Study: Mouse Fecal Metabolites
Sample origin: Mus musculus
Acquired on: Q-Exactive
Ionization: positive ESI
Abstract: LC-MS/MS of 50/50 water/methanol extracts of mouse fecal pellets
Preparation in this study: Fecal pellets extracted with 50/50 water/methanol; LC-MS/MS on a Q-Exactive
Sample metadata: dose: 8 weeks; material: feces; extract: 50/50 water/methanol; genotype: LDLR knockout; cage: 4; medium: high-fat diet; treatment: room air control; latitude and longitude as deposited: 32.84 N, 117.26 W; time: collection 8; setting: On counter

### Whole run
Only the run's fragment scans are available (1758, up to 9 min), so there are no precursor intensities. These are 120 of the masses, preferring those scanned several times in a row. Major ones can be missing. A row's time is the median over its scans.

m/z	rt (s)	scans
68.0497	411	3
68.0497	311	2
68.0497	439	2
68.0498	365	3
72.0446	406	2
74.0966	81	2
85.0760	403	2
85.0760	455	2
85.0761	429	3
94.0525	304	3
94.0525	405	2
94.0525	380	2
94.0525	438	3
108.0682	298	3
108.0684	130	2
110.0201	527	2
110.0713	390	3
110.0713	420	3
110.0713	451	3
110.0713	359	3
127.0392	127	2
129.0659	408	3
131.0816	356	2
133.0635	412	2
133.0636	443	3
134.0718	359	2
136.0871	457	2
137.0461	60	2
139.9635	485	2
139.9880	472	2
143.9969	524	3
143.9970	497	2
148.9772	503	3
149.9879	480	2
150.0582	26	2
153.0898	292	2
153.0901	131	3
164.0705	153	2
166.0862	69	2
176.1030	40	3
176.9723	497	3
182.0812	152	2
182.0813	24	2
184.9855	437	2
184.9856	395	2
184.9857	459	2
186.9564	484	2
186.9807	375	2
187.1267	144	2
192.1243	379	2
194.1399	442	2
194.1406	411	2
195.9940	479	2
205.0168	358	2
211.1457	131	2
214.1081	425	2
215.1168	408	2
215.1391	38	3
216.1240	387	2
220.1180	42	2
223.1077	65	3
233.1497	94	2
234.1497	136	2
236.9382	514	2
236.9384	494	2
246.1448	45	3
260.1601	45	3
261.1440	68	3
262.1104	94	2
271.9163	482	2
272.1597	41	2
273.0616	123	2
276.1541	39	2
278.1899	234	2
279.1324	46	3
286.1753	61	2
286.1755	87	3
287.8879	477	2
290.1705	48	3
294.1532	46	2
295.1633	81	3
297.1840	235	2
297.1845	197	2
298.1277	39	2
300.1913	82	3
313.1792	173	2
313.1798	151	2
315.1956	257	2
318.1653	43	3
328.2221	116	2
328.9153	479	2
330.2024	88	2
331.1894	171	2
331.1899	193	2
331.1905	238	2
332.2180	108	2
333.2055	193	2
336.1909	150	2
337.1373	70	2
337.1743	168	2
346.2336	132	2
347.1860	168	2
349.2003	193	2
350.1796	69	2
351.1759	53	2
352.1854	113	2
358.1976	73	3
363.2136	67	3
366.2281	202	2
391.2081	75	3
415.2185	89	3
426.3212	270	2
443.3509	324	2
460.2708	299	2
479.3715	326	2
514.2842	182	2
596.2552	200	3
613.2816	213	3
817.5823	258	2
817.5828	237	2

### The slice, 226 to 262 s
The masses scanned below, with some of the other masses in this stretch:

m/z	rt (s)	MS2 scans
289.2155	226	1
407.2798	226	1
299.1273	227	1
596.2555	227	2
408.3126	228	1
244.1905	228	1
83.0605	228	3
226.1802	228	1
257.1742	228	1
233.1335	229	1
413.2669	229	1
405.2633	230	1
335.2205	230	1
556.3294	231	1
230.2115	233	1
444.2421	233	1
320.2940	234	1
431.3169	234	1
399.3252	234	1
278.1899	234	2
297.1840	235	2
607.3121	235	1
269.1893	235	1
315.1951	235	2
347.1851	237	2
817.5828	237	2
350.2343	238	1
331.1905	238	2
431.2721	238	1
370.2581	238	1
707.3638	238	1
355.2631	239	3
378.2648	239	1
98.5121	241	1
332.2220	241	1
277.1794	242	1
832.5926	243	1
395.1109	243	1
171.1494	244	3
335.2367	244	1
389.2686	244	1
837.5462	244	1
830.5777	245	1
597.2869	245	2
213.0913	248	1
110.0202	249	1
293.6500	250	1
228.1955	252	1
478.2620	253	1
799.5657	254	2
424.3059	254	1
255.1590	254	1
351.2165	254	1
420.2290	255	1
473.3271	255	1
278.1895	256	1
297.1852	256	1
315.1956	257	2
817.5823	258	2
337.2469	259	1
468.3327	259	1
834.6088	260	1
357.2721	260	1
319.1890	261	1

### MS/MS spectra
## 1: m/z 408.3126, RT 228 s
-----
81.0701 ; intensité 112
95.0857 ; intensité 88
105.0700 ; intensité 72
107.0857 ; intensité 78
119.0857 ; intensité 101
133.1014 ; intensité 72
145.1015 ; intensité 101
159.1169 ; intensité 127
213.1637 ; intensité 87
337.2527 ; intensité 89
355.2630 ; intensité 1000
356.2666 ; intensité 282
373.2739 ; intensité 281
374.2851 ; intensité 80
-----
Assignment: [M+NH4]+ of C24H38O4; a weak lead is 7alpha-hydroxy-3-oxo-5beta-cholan-24-oate, CC(CCC(=O)O)C1CCC2C3C(O)CC4CC(=O)CCC4(C)C3CCC12C or something close to it. Likely class: Steroids and steroid derivatives.
Peak formulas, by exact mass: 81.0701 C6H9+; 95.0857 C7H11+; 105.0700 C8H9+; 107.0857 C8H11+; 119.0857 C9H11+; 133.1014 C10H13+; 145.1015 C11H13+; 159.1169 C12H15+; 213.1637 C16H21+; 337.2527 C24H33O+; 355.2630 C24H35O2+ (2 H2O + NH3 lost); 373.2739 C24H37O3+ (H2O + NH3 lost)

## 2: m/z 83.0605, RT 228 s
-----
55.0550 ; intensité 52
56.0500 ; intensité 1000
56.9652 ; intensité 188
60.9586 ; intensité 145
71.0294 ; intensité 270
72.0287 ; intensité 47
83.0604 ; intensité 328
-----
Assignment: Tentatively Fomepizole, Cc1cn[nH]c1 (C4H6N2, [M+H]+).
Peak formulas, by exact mass: 56.0500 C3H6N+ (HCN lost); 83.0604 C4H7N2+ (precursor)
Chance of each structure for C4H6N2 [M+H]+: Fomepizole, Cc1cn[nH]c1: 0.67; 4-methylimidazole, Cc1cnc[nH]1: 0.07; not listed: 0.26

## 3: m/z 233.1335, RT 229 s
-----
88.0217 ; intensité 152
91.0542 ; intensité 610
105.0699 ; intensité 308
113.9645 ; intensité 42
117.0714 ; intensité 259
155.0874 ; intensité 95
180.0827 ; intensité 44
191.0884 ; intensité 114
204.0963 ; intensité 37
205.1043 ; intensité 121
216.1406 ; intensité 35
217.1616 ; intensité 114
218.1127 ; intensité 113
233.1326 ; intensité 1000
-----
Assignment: Ion formula C18H17+; adduct and structure open. A better scan would help confirm this.

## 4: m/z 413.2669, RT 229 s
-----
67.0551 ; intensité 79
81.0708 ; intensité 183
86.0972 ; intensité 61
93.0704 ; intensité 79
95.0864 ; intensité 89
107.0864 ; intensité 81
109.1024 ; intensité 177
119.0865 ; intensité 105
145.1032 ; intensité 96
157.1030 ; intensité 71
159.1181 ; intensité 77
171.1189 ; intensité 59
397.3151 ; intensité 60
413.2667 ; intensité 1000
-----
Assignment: Elutes with scan 1, and together they fit one molecule, C24H38O4, as [M+NH4]+ there and [M+Na]+ here. Without that clue: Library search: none. No confident formula. Small ions: 119.0865 C9H11+, 107.0864 C8H11+, 95.0864 C7H11+, 93.0704 C7H9+, 86.0972 C5H12N+, 81.0708 C6H9+, 67.0551 C5H7+. Often a marker: 86.0972 (leucine or isoleucine immonium); isomers are possible.

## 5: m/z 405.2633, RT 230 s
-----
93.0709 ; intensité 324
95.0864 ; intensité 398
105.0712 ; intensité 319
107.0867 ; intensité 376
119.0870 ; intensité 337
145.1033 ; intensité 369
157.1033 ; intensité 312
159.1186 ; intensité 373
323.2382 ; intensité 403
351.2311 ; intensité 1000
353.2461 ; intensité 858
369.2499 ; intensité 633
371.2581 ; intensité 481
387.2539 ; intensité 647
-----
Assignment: Ion formula C24H37O5+; adduct and structure open.

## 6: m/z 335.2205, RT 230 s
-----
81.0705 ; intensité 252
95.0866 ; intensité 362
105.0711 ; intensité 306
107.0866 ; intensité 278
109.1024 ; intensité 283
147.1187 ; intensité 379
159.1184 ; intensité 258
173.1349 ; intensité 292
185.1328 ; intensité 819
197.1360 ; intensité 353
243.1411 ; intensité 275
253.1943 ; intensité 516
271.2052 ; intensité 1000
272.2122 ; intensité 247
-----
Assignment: Ion formula C20H31O4+; adduct and structure open. A better scan would help confirm this.

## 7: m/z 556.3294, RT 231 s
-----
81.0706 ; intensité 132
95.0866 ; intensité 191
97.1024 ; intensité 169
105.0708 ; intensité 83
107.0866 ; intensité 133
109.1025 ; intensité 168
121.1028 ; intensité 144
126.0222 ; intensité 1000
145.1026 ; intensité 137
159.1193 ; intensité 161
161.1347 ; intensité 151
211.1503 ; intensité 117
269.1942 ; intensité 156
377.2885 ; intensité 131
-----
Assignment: Ion C29H50NO7S+, likely [M+H]+ of C29H49NO7S; structure open. A better scan would help confirm this.
Peak formulas, by exact mass: 81.0706 C6H9+; 105.0708 C8H9+; 126.0222 C2H8NO3S+; 269.1942 C16H29OS+

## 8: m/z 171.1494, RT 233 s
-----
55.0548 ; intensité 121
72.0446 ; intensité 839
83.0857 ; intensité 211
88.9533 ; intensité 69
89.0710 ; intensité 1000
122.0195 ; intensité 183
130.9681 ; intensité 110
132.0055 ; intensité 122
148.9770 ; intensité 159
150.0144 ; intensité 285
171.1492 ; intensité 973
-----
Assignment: Tentatively 3-Cyclohexyl-1,1-dimethylurea, CN(C)C(=O)NC1CCCCC1 (C9H18N2O, [M+H]+).
Peak formulas, by exact mass: 55.0548 C4H7+ (C5H12N2O lost); 72.0446 C3H6NO+ (C6H13N lost); 83.0857 C6H11+ (C3H8N2O lost); 89.0710 C3H9N2O+ (C6H10 lost); 171.1492 C9H19N2O+ (precursor)
Chance of each structure for C9H18N2O [M+H]+: 3-Cyclohexyl-1,1-dimethylurea, CN(C)C(=O)NC1CCCCC1: 0.63; not listed: 0.37

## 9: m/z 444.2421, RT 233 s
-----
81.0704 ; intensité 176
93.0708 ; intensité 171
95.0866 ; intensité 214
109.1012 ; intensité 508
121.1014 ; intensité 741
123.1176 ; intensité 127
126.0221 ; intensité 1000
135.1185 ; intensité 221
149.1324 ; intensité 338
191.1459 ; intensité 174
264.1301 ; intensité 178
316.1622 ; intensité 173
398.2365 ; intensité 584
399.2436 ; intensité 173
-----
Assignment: Ion C22H38NO6S+, likely [M+H]+ of C22H37NO6S; structure open. Likely class: Prenol lipids.
Peak formulas, by exact mass: 81.0704 C6H9+; 93.0708 C7H9+; 95.0866 C7H11+; 109.1012 C8H13+; 121.1014 C9H13+; 123.1176 C9H15+; 126.0221 C2H8NO3S+; 149.1324 C11H17+; 191.1459 C10H23OS+; 398.2365 C21H36NO4S+ (CH2O2 lost); 399.2436 C21H37NO4S+•

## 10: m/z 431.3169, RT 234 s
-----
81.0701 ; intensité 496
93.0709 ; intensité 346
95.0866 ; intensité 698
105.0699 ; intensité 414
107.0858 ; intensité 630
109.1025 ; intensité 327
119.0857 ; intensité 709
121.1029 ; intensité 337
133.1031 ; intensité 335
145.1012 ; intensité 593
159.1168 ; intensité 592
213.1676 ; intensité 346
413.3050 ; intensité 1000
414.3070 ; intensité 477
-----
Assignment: Ion formula C27H43O4+; adduct and structure open. A better scan would help confirm this.

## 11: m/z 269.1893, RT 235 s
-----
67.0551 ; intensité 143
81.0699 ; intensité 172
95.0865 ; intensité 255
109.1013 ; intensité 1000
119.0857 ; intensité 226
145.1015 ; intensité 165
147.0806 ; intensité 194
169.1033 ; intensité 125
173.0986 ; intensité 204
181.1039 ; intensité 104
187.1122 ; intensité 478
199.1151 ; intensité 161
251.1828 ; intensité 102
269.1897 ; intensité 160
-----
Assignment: Ion C19H25O+, likely [M+H-H2O]+ of C19H26O2; structure open. A better scan would help confirm this.
Peak formulas, by exact mass: 67.0551 C5H7+; 81.0699 C6H9+ (C13H16O lost); 95.0865 C7H11+ (C12H14O lost); 109.1013 C8H13+ (C11H12O lost); 119.0857 C9H11+ (C10H14O lost); 145.1015 C11H13+ (C8H12O lost); 147.0806 C10H11O+ (C9H14 lost); 187.1122 C13H15O+ (C6H10 lost); 269.1897 C19H25O+ (precursor)

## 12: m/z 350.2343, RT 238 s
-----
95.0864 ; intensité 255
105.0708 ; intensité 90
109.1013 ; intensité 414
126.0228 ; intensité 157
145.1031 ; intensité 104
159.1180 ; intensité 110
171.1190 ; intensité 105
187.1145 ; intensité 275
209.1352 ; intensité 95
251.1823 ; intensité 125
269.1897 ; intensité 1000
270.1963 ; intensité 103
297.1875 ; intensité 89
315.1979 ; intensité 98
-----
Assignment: Ion C20H32NO4+, likely [M+NH4]+ of C20H28O4; structure open. A better scan would help confirm this.
Peak formulas, by exact mass: 95.0864 C7H11+; 105.0708 C8H9+; 109.1013 C8H13+; 269.1897 C19H25O+
Chance of each structure for C20H28O4 [M+NH4]+: CC(C)(O)c1ccc2c(c1)C(O)CC1C(C)(C(=O)O)CCCC21C: 0.04; C=C1C(O)CCC2(CO)CCC34C(=O)OC(CC3C)C3CC1C2C34: 0.03; 7beta,12alpha-Dihydroxykaurenolide, C=C1CC23CC1C(O)CC2C1(C)CCCC2(C)C(=O)OC(C21)C3O: 0.03; not listed: 0.90

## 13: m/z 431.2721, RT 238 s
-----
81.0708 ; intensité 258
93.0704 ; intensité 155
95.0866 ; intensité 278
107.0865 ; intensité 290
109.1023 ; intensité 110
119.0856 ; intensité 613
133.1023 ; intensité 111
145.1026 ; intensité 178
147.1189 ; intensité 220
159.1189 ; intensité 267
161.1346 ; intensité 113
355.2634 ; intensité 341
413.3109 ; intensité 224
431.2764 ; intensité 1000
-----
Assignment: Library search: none. No confident formula. Small ions: 119.0856 C9H11+, 93.0704 C7H9+, 81.0708 C6H9+.

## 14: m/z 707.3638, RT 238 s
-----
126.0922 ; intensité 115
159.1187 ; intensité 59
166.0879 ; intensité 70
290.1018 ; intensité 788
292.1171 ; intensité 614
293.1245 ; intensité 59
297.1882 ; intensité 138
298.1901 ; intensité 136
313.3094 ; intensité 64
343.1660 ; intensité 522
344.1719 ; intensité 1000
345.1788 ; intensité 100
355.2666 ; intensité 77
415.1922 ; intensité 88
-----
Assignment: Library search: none. No confident formula. Small ions: 126.0922 C7H12NO+.

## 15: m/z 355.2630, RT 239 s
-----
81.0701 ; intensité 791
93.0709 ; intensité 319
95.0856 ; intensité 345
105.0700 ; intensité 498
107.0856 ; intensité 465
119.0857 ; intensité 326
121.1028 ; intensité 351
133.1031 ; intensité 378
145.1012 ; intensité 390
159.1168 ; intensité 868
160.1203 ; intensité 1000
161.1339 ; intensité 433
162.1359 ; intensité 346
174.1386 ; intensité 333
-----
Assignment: Ion formula probably C24H35O2+. Possibly formed in the source.

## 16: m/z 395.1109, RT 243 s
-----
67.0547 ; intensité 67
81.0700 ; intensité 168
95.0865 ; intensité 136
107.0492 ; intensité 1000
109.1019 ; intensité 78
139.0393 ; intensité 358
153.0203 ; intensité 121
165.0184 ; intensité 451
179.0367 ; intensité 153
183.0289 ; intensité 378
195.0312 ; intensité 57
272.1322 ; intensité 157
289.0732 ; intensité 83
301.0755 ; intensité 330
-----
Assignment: Ion C22H19O7+, likely [M+H]+ of C22H18O7; structure open.
Peak formulas, by exact mass: 67.0547 C5H7+; 81.0700 C6H9+; 95.0865 C7H11+; 107.0492 C7H7O+; 139.0393 C7H7O3+; 165.0184 C8H5O4+; 183.0289 C8H7O5+
Chance of each structure for C22H18O7 [M+H]+: O=C1c2c(O)cc(O)c(Cc3ccccc3O)c2OC(c2ccc(O)cc2)C1O (in silico): 0.11; Gericudranin E, O=C1c2c(cc(O)c(Cc3ccc(O)cc3)c2O)OC(c2ccc(O)cc2)C1O: 0.04; O=C1c2c(cc(O)c(Cc3ccccc3O)c2O)OC(c2ccc(O)cc2)C1O (in silico): 0.03; not listed: 0.82

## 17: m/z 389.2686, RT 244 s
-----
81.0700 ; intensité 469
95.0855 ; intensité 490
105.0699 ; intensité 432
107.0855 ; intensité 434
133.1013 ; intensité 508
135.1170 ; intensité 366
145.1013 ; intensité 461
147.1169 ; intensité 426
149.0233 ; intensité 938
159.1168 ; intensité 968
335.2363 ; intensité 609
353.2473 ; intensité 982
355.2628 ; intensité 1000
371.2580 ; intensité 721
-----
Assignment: Ion formula C24H37O4+; adduct and structure open.
Peak formulas, by exact mass: 81.0700 C6H9+; 95.0855 C7H11+; 105.0699 C8H9+; 107.0855 C8H11+; 133.1013 C10H13+; 135.1170 C10H15+; 145.1013 C11H13+; 147.1169 C11H15+; 149.0233 C8H5O3+; 159.1168 C12H15+; 335.2363 C24H31O+ (3 H2O lost); 353.2473 C24H33O2+ (2 H2O lost); 371.2580 C24H35O3+ (H2O lost)

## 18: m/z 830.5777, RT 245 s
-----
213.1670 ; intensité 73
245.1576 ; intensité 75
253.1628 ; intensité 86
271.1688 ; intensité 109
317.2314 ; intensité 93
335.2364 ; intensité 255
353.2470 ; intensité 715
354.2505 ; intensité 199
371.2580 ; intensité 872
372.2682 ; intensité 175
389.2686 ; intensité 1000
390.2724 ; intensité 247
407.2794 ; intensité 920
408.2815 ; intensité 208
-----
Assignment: Tentatively 3-alpha-7-beta-12-keto, CC(CCC(=O)O)C1CCC2C3C(O)CC4CC(O)CCC4(C)C3CC(=O)C12C (C24H38O5, [2M+NH4]+). Another ion of the same compound would help confirm this.
Peak formulas, by exact mass: 271.1688 C18H23O2+; 317.2314 C17H33O5+; 335.2364 C24H31O+; 353.2470 C24H33O2+; 371.2580 C24H35O3+; 372.2682 C27H34N+; 389.2686 C24H37O4+; 407.2794 C24H39O5+

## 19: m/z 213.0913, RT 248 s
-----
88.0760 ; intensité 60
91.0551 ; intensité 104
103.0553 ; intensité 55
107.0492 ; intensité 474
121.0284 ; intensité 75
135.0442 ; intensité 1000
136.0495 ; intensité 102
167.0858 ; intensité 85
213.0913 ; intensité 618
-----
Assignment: Tentatively Pinosylvin, Oc1cc(O)cc(C=Cc2ccccc2)c1 (C14H12O2, [M+H]+).
Peak formulas, by exact mass: 91.0551 C7H7+ (C7H6O2 lost); 107.0492 C7H7O+ (C7H6O lost); 121.0284 C7H5O2+ (C7H8 lost); 135.0442 C8H7O2+ (C6H6 lost); 167.0858 C13H11+ (CH2O2 lost); 213.0913 C14H13O2+ (precursor)
Chance of each structure for C14H12O2 [M+H]+: Pinosylvin, Oc1cc(O)cc(C=Cc2ccccc2)c1: 0.62; 2-phenyl-2,3-dihydro-1-benzofuran-4-ol, Oc1cccc2c1CC(c1ccccc1)O2: 0.04; not listed: 0.34

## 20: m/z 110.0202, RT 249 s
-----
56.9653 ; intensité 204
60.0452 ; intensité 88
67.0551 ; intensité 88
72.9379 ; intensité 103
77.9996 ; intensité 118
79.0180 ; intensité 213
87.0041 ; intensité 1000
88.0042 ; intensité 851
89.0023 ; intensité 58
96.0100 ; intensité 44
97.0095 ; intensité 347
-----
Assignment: Likely inorganic or metal-containing ion. A better scan would help confirm this.

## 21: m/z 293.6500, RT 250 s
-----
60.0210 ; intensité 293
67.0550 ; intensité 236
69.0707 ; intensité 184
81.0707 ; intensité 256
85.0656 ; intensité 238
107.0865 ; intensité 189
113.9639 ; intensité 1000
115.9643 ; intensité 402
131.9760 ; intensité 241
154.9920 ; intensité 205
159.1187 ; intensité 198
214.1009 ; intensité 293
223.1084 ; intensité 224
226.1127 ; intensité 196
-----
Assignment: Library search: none. No confident formula. Small ions: 85.0656 C5H9O+, 81.0707 C6H9+, 69.0707 C5H9+, 67.0550 C5H7+.

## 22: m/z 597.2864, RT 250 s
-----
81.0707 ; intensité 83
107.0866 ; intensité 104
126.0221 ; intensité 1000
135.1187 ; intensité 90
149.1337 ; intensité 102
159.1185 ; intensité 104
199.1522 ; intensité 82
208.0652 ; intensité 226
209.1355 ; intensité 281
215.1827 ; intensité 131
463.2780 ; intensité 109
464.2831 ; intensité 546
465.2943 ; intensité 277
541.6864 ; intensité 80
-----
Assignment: Tentatively Taurochenodeoxycholic acid 3-sulfate, CC(CCC(=O)NCCS(=O)(=O)O)C1CCC2C3C(O)CC4CC(OS(=O)(=O)O)CCC4(C)C3CCC12C (C26H45NO9S2, [M+NH4]+). A better scan would help confirm this.
Peak formulas, by exact mass: 81.0707 C6H9+; 107.0866 C8H11+; 126.0221 C2H8NO3S+; 199.1522 C12H23S+; 209.1355 C13H21S+; 215.1827 C13H27S+; 464.2831 C22H42NO9+ (C4H7NS2 lost)
Chance of each structure for C26H45NO9S2 [M+NH4]+: Taurochenodeoxycholic acid 3-sulfate, CC(CCC(=O)NCCS(=O)(=O)O)C1CCC2C3C(O)CC4CC(OS(=O)(=O)O)CCC4(C)C3CCC12C: 0.58; taurodeoxycholic acid 3-sulfate, CC(CCC(=O)NCCS(=O)(=O)O)C1CCC2C3CCC4CC(OS(=O)(=O)O)CCC4(C)C3CC(O)C12C: 0.03; not listed: 0.39

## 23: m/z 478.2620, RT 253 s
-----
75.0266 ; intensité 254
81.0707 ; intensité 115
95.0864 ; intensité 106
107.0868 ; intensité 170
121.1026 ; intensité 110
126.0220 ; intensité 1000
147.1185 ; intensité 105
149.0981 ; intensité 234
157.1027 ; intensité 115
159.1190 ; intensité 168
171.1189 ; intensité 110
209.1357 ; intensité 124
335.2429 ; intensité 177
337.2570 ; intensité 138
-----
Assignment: [M+H-2H2O]+ of C26H43NO7S; probably CC(CCC(=O)NCCS(=O)(=O)O)C1CCC2C3C(O)CC4CC(=O)CCC4(C)C3CC(O)C12C or a near isomer. Likely class: Steroids and steroid derivatives. A better scan would help confirm this.
Peak formulas, by exact mass: 75.0266 C3H7S+; 81.0707 C6H9+; 95.0864 C7H11+; 126.0220 C2H8NO3S+; 209.1357 C13H21S+; 337.2570 C21H37OS+ (C5H3NO4 lost)

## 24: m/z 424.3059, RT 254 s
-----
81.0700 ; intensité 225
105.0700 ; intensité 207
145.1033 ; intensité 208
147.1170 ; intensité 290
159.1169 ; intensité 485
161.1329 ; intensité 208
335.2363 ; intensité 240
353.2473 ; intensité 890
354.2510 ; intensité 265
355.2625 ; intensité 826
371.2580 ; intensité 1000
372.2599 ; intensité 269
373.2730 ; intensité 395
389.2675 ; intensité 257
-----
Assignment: [M+NH4]+ of C24H38O5; probably 3-alpha-7-beta-12-keto, CC(CCC(=O)O)C1CCC2C3C(O)CC4CC(O)CCC4(C)C3CC(=O)C12C or a near isomer. Likely class: Steroids and steroid derivatives.
Peak formulas, by exact mass: 81.0700 C6H9+; 105.0700 C8H9+; 147.1170 C11H15+; 159.1169 C12H15+; 161.1329 C12H17+; 335.2363 C24H31O+; 353.2473 C24H33O2+; 371.2580 C24H35O3+ (2 H2O + NH3 lost); 389.2675 C24H37O4+ (H2O + NH3 lost)
Chance of each structure for C24H38O5 [M+NH4]+: 3-alpha-7-beta-12-keto, CC(CCC(=O)O)C1CCC2C3C(O)CC4CC(O)CCC4(C)C3CC(=O)C12C: 0.24; CC(CCC(=O)O)C1CCC2C3C(O)C(=O)C4CC(O)CCC4(C)C3CCC12C: 0.07; CC(CCC(=O)O)C1CCC2C3OC(=O)CC4CC(O)CCC4(C)C3CCC12C: 0.05; CC(CCC(=O)O)C1CCC2C3CCC4CC(O)CC(=O)C4(C)C3CC(O)C12C: 0.04; CC(CCC(=O)O)C1CCC2C3CCC4CC(O)CCC4(C)C3CC(=O)OC12C: 0.04; not listed: 0.56

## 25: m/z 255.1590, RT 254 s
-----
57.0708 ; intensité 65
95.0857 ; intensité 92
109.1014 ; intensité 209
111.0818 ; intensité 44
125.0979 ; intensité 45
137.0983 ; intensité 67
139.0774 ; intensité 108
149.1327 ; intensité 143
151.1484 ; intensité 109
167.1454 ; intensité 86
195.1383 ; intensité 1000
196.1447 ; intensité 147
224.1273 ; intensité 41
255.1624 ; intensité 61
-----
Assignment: Ion C14H23O4+, likely [M+H]+ of C14H22O4; structure open.
Peak formulas, by exact mass: 57.0708 C4H9+ (C10H14O4 lost); 95.0857 C7H11+ (C7H12O4 lost); 109.1014 C8H13+ (C6H10O4 lost); 149.1327 C11H17+ (C3H6O4 lost); 151.1484 C11H19+ (C3H4O4 lost); 195.1383 C12H19O2+ (C2H4O2 lost)

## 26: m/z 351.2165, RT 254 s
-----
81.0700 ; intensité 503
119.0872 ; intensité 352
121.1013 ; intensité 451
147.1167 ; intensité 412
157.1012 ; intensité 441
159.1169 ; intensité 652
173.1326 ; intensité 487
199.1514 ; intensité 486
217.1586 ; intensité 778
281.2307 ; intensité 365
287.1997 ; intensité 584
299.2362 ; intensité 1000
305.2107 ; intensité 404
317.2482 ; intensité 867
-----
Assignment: Ion C20H31O5+, likely [M+H]+ of C20H30O5; structure open. Some main peaks are unassigned, so the spectrum may be mixed.

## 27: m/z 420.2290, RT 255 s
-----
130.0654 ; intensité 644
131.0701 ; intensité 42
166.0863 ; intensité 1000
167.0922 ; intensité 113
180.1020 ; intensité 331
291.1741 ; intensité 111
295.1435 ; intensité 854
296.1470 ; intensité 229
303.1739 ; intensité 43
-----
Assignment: Ion formula probably C25H30N3O3+.
Peak formulas, by exact mass: 130.0654 C9H8N+; 166.0863 C9H12NO2+; 180.1020 C10H14NO2+; 291.1741 C21H23O+ (C4H7N3O2 lost); 295.1435 C18H19N2O2+ (C7H11NO lost); 303.1739 C22H23O+ (C3H7N3O2 lost)

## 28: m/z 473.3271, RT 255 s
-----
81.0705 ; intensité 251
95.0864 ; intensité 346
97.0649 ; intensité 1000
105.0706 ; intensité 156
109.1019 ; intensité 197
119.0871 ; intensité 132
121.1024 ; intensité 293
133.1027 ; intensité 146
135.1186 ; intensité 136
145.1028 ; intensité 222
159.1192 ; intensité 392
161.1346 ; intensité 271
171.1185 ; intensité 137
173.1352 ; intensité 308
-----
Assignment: Ion formula C29H45O5+; adduct and structure open. A better scan would help confirm this.

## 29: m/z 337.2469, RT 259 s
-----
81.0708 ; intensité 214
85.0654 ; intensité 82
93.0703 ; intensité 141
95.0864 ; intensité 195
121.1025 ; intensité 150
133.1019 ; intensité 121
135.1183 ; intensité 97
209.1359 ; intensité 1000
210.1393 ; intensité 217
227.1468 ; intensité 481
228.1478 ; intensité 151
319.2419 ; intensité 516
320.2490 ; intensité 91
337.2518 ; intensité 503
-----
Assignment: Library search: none. No confident formula. Small ions: 133.1019 C10H13+, 95.0864 C7H11+, 93.0703 C7H9+, 85.0654 C5H9O+, 81.0708 C6H9+.

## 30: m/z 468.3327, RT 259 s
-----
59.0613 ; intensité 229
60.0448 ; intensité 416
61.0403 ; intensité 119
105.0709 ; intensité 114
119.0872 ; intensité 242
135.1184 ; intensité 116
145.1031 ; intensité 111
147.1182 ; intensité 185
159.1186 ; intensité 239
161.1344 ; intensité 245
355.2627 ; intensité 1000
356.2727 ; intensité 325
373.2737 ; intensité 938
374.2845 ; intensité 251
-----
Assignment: Ion formula probably C26H46NO6+. A better scan would help confirm this.
Peak formulas, by exact mass: 105.0709 C8H9+; 355.2627 C24H35O2+; 356.2727 C24H36O2+•; 373.2737 C24H37O3+

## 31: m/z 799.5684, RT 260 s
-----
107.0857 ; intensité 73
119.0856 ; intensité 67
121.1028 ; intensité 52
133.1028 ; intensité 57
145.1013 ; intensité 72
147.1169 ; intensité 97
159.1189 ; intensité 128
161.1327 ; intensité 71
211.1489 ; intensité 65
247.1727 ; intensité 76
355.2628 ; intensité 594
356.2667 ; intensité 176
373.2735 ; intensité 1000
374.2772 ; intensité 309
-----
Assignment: Ion formula probably C48H79O9+. Another ion of the same compound would help confirm this.
Peak formulas, by exact mass: 107.0857 C8H11+; 119.0856 C9H11+; 145.1013 C11H13+; 147.1169 C11H15+; 161.1327 C12H17+; 211.1489 C16H19+; 355.2628 C24H35O2+; 373.2735 C24H37O3+

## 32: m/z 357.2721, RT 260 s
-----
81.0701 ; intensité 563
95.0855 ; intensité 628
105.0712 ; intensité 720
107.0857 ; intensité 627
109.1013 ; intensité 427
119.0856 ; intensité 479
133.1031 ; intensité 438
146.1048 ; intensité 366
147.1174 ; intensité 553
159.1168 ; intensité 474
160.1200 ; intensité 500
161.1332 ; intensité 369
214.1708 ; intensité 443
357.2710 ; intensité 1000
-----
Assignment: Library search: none. No confident formula. Small ions: 147.1174 C11H15+, 119.0856 C9H11+, 109.1013 C8H13+, 107.0857 C8H11+, 95.0855 C7H11+, 81.0701 C6H9+.

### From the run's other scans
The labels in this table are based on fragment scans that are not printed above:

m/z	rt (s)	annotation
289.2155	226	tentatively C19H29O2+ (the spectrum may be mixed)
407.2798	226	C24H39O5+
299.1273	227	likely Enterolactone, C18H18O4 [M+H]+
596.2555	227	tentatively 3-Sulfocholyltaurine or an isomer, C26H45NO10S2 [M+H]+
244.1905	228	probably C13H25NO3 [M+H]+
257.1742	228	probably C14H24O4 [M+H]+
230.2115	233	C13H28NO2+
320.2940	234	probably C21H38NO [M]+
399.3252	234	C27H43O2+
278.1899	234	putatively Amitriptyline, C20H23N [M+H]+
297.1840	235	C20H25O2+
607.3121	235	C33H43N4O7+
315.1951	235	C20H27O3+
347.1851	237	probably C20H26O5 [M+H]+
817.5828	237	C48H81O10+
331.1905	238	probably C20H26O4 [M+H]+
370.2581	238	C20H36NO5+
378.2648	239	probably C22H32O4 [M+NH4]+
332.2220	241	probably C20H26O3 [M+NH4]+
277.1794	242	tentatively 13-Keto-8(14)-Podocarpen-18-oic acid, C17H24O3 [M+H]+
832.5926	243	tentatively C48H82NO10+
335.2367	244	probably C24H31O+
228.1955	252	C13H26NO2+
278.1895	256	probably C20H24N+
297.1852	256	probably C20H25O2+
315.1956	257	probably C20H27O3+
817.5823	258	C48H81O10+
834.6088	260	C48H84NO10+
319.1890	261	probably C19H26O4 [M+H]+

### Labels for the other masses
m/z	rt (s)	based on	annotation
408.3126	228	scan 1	tentatively 7alpha-hydroxy-3-oxo-5beta-cholan-24-oate or an isomer, C24H38O4 [M+NH4]+
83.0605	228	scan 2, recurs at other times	tentatively Fomepizole, C4H6N2 [M+H]+ (perhaps background, or a peak's tail)
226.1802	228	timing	probably [M+H-H2O]+ of the molecule that gives 244.1905 (C13H25NO3)
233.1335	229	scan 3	probably C18H17+
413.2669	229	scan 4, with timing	probably [M+Na]+ of the molecule that gives 408.3126 (tentatively 7alpha-hydroxy-3-oxo-5beta-cholan-24-oate or an isomer)
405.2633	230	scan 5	probably C24H37O5+
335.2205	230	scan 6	probably C20H31O4+
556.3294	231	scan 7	probably C29H49NO7S [M+H]+
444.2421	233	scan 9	probably C22H37NO6S [M+H]+
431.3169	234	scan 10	probably C27H43O4+
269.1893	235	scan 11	probably C19H26O2 [M+H-H2O]+
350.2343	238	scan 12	probably C20H28O4 [M+NH4]+
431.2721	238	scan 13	not assigned
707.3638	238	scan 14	not assigned
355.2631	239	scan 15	tentatively C24H35O2+
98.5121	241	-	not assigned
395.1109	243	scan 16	probably C22H18O7 [M+H]+
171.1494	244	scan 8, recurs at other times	tentatively 3-Cyclohexyl-1,1-dimethylurea, C9H18N2O [M+H]+ (perhaps background, or a peak's tail)
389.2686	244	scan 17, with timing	probably [M+H-H2O]+ of the molecule that gives 830.5777 (tentatively 3-alpha-7-beta-12-keto)
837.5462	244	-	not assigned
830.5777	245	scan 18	tentatively 3-alpha-7-beta-12-keto, C24H38O5 [2M+NH4]+
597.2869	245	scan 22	tentatively Taurochenodeoxycholic acid 3-sulfate, C26H45NO9S2 [M+NH4]+
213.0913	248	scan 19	tentatively Pinosylvin, C14H12O2 [M+H]+
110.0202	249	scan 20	probably an inorganic or metal-containing ion
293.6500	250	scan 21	not assigned
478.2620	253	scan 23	likely CC(CCC(=O)NCCS(=O)(=O)O)C1CCC2C3C(O)CC4CC(=O)CCC4(C)C3CC(O)C12C or an isomer, C26H43NO7S [M+H-2H2O]+
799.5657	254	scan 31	tentatively C48H79O9+
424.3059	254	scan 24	likely 3-alpha-7-beta-12-keto or an isomer, C24H38O5 [M+NH4]+
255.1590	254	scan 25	probably C14H22O4 [M+H]+
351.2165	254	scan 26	probably C20H30O5 [M+H]+ (the spectrum may be mixed)
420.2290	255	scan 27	tentatively C25H30N3O3+
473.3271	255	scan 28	probably C29H45O5+
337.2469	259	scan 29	not assigned
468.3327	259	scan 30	tentatively C26H46NO6+
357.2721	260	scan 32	not assigned

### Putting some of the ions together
- At 228 s, 2 masses probably come from one molecule, tentatively 7alpha-hydroxy-3-oxo-5beta-cholan-24-oate or an isomer (C24H38O4): 408.3126 [M+NH4]+ and 413.2669 [M+Na]+.
- At 228 s, 2 masses probably come from one molecule, C13H25NO3: 244.1905 [M+H]+ and 226.1802 [M+H-H2O]+.
- At 245 s, 2 masses probably come from one molecule, tentatively 3-alpha-7-beta-12-keto (C24H38O5): 830.5777 [2M+NH4]+ and 389.2686 [M+H-H2O]+.